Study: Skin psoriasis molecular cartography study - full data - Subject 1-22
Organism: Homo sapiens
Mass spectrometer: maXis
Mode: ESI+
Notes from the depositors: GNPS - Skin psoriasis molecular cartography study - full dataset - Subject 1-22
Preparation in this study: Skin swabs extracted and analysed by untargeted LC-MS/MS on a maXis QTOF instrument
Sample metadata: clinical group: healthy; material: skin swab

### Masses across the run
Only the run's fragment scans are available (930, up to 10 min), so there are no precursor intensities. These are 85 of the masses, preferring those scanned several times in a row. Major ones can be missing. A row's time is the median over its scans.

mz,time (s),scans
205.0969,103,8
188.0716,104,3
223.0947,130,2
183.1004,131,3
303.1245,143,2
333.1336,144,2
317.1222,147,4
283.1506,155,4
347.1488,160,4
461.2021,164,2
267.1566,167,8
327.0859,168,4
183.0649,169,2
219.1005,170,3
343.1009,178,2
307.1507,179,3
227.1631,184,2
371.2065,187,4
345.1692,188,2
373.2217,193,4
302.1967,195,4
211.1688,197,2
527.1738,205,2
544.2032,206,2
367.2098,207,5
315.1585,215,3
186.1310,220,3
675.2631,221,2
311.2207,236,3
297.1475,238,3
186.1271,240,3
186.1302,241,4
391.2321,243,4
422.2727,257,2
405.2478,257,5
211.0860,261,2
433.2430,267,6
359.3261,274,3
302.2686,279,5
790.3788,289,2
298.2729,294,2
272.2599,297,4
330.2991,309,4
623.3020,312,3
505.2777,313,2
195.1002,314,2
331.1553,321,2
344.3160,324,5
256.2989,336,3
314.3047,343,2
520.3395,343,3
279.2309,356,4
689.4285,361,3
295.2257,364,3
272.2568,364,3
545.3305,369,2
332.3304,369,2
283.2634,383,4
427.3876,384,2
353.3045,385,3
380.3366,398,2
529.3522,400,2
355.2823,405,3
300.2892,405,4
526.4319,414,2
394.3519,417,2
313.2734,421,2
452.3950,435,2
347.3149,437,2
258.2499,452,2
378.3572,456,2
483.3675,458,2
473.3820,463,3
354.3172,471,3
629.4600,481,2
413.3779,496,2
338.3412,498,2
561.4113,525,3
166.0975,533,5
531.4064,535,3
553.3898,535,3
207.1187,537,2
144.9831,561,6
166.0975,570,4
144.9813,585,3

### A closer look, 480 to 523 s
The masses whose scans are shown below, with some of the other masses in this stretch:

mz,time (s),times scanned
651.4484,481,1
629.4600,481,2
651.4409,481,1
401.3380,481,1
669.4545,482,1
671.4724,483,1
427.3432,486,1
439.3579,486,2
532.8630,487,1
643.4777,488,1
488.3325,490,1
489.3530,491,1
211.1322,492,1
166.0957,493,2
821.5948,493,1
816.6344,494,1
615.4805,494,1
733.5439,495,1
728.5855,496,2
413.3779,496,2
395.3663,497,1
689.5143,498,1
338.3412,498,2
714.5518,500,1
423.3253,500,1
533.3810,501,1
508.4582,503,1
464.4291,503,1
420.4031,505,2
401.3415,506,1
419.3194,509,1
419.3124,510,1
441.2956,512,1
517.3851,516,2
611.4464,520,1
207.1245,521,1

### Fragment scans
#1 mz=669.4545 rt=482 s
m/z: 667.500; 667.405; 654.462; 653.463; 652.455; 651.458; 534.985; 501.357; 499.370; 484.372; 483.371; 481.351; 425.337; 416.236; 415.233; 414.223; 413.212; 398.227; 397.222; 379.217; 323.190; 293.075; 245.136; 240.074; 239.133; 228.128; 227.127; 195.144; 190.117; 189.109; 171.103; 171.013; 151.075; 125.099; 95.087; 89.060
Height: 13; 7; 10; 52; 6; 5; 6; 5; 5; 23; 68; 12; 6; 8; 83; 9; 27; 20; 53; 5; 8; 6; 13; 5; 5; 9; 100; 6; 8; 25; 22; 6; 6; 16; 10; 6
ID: Low-mass fragments fit 95.087 C7H11+, 89.060 C4H9O2+.

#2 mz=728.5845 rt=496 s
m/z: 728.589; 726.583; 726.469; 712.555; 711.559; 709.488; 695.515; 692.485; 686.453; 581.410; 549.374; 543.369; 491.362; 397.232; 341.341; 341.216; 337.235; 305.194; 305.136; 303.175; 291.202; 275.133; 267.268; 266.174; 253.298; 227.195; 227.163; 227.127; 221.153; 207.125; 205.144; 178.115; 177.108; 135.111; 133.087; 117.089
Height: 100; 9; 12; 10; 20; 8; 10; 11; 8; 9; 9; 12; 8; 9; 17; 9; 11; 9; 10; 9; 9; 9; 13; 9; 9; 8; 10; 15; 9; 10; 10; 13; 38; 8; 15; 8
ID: Ion formula probably C38H82NO11+. A better scan would help confirm this.

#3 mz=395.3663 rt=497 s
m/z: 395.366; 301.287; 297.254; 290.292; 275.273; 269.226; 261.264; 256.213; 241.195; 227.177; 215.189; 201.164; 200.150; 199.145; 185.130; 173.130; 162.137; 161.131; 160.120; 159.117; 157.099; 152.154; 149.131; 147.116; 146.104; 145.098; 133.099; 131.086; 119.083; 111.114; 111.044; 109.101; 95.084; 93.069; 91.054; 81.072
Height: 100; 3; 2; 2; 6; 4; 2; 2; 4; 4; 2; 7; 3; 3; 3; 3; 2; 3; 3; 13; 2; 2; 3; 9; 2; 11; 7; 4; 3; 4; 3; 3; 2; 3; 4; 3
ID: Ion formula probably C29H47+.

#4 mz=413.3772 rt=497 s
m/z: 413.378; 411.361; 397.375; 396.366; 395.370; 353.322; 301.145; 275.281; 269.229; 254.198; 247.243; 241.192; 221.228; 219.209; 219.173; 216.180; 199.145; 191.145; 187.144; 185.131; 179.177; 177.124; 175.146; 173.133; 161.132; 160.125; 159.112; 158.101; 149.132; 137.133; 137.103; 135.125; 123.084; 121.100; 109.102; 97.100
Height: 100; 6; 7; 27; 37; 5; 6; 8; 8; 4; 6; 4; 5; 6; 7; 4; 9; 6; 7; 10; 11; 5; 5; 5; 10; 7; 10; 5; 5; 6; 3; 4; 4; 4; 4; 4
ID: Ion formula C29H49O+; adduct and structure open.

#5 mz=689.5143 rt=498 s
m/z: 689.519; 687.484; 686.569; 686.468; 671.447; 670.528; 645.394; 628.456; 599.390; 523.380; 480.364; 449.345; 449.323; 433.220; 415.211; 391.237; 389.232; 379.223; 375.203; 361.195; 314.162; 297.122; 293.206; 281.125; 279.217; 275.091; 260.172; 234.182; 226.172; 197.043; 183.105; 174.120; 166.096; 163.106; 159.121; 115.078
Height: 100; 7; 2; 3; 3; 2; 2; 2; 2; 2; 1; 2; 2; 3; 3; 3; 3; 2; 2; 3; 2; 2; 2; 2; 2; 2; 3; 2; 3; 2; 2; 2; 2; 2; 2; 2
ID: Ion formula probably C36H74NaO10+. This ion alone may not settle the call.

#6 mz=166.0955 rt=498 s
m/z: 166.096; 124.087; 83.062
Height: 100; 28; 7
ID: Ion formula probably C6H13N3NaO+.
Peaks: 124.087: C6H10N3+; 166.096: C6H13N3NaO+ precursor

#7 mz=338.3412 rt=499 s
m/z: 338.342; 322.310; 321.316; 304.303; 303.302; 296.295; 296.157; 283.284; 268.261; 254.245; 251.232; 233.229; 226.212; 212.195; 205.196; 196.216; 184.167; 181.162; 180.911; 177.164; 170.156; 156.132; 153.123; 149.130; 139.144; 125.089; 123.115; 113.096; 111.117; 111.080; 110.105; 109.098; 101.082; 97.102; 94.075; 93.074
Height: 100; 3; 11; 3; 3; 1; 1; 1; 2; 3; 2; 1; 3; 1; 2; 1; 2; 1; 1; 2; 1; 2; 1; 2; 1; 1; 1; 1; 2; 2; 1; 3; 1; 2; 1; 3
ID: Likely formula C22H43NO ([M+H]+, ion C22H44NO+).

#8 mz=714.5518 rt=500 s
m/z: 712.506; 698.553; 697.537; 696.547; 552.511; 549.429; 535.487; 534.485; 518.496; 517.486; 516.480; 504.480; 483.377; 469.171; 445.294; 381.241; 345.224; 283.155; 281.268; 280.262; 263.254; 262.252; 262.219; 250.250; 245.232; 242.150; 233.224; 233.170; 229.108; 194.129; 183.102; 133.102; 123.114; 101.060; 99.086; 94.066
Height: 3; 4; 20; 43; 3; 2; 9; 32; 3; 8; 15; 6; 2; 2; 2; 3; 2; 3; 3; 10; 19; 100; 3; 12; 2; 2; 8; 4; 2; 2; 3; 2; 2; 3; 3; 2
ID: Tentatively the lipid HexCer 34:2;O3 (C40H75NO9, [M+H]+).
Peaks: 233.224: C17H29+; 262.252: C18H32N+; 280.262: C18H34NO+; 504.480: C33H62NO2+; 516.480: C34H62NO2+; 534.485: C34H64NO3+

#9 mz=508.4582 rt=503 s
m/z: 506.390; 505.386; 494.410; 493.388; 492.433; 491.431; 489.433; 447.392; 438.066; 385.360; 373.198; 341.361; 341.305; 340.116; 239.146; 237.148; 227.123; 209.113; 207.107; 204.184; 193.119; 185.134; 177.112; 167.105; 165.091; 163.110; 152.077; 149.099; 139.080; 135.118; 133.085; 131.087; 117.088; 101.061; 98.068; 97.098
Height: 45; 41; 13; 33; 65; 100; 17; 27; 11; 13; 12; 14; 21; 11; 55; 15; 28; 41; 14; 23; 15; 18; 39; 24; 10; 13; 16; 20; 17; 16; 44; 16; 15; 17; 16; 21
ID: Ion formula probably C28H62NO6+. Much of the strong signal is not assigned to this ion.

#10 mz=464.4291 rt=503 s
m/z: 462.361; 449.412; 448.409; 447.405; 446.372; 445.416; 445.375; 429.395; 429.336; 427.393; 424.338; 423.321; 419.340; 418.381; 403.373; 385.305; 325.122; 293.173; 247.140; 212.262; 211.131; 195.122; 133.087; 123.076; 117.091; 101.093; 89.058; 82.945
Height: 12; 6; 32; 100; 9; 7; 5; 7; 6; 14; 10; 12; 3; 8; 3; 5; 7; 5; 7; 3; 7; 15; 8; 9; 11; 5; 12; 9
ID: Likely formula C26H54O5 ([M+NH4]+, ion C26H58NO5+).
Candidates for C26H54O5 [M+NH4]+, with the chance of each: 2-[2-[2-(2-octadecoxyethoxy)ethoxy]ethoxy]ethanol, CCCCCCCCCCCCCCCCCCOCCOCCOCCOCCO, p=38%; not listed, p=62%
Peaks: 117.091: C6H13O2+; 195.122: C8H19O5+; 429.395: C26H53O4+ (loss of H2O + NH3); 447.405: C26H55O5+ (loss of NH3)

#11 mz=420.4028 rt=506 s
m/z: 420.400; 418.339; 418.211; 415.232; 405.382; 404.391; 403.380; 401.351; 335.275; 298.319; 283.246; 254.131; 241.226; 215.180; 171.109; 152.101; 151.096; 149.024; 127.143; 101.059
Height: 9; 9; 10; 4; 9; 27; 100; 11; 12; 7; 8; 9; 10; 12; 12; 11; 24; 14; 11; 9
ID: Ion formula probably C24H54NO4+. A better scan would help confirm this.

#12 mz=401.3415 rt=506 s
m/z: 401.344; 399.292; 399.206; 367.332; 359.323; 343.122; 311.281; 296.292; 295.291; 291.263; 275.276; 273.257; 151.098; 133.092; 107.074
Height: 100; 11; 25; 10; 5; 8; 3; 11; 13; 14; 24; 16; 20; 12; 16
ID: Ion formula probably C27H45O2+. Much of the strong signal is not assigned to this ion.

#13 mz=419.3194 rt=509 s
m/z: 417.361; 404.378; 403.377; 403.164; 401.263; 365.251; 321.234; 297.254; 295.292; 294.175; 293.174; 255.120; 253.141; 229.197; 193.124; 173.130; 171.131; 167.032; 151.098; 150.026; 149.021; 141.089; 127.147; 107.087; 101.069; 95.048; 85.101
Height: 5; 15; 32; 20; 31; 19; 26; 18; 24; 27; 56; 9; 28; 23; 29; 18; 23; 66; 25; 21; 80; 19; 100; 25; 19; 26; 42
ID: Low-mass fragments fit 127.147 C9H19+, 85.101 C6H13+.

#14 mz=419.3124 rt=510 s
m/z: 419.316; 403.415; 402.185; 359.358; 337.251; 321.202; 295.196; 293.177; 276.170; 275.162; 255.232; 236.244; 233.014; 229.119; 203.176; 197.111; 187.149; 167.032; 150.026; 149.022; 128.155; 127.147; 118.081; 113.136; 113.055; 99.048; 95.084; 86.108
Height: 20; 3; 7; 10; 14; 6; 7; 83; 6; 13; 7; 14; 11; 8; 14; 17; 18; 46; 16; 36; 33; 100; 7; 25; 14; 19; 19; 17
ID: [M+H]+ of C26H42O4; a weak lead is Diisononyl phthalate, CC(C)CCCCCCOC(=O)c1ccccc1C(=O)OCCCCCCC(C)C or something close to it. Likely class: Benzene and substituted derivatives. A better scan would help confirm this.
Candidates for C26H42O4 [M+H]+, with the chance of each: Diisononyl phthalate, CC(C)CCCCCCOC(=O)c1ccccc1C(=O)OCCCCCCC(C)C, p=39%; Bis(3,5,5-trimethylhexyl) phthalate, CC(CCOC(=O)c1ccccc1C(=O)OCCC(C)CC(C)(C)C)CC(C)(C)C, p=6%; Di(2,6-dimethyl-4-heptyl) phthalate, CC(C)CC(CC(C)C)OC(=O)c1ccccc1C(=O)OC(CC(C)C)CC(C)C, p=3%; bis(4,6-dimethylheptyl) benzene-1,2-dicarboxylate, CC(C)CC(C)CCCOC(=O)c1ccccc1C(=O)OCCCC(C)CC(C)C, p=3%; not listed, p=49%
Peaks: 95.084: C7H11+; 127.147: C9H19+; 187.149: C14H19+; 255.232: C16H31O2+; 275.162: C17H23O3+; 293.177: C17H25O4+; 337.251: C24H33O+; 419.316: C26H43O4+ precursor

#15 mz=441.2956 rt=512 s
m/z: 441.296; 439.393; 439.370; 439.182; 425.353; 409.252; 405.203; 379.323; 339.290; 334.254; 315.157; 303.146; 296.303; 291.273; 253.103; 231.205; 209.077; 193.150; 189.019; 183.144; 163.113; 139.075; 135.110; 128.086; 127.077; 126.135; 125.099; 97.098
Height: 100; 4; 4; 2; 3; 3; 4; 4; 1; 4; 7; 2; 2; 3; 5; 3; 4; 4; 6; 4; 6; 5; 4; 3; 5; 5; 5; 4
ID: Elutes with scan 14, and together they fit one molecule, C26H42O4, as [M+H]+ there and [M+Na]+ here. So this ion is probably C26H42NaO4+.

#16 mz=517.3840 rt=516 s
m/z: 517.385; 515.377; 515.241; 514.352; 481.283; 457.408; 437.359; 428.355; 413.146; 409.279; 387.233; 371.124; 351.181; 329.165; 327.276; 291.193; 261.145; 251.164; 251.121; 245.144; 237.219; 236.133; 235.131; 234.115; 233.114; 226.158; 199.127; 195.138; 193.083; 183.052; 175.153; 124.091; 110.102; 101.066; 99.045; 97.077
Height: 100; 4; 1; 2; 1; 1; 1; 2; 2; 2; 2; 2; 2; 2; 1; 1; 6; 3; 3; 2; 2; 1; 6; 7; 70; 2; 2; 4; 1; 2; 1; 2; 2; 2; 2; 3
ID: Ion formula probably C32H53O5+. A better scan would help confirm this.

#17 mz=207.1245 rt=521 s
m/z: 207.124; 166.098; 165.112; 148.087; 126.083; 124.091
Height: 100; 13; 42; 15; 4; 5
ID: Ion formula C10H15N4O+; adduct and structure open. A better scan would help confirm this.

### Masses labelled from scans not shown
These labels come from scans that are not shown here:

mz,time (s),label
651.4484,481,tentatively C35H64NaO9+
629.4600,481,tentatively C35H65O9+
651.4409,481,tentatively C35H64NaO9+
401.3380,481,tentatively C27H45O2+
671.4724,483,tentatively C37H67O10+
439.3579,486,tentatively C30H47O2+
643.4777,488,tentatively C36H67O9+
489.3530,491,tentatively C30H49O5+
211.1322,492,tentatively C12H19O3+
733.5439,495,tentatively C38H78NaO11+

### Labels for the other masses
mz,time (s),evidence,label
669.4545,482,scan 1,unlabelled
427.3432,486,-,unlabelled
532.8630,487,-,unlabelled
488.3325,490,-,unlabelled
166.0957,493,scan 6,tentatively C6H13N3NaO+
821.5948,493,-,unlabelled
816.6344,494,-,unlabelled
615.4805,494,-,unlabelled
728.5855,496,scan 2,tentatively C38H82NO11+
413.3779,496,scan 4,probably C29H49O+
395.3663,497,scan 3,tentatively C29H47+
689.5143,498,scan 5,tentatively C36H74NaO10+
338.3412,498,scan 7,probably C22H43NO [M+H]+
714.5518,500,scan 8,"tentatively HexCer 34:2;O3, C40H75NO9 [M+H]+"
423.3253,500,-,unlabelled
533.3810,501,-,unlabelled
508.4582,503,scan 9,tentatively C28H62NO6+ (the spectrum may be mixed)
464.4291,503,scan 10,probably C26H54O5 [M+NH4]+
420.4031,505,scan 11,tentatively C24H54NO4+
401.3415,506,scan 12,tentatively C27H45O2+ (the spectrum may be mixed)
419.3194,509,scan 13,unlabelled
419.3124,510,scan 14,"tentatively Diisononyl phthalate or an isomer, C26H42O4 [M+H]+, usually a lab contaminant"
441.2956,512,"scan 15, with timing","probably [M+Na]+ of the molecule that gives 419.3124 (tentatively Diisononyl phthalate or an isomer), usually a lab contaminant"
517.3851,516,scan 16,tentatively C32H53O5+
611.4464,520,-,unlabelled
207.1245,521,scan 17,probably C10H15N4O+

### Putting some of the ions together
- At 510 s, 2 masses probably come from one molecule, tentatively Diisononyl phthalate or an isomer (C26H42O4), usually a lab contaminant: 419.3124 [M+H]+ and 441.2956 [M+Na]+.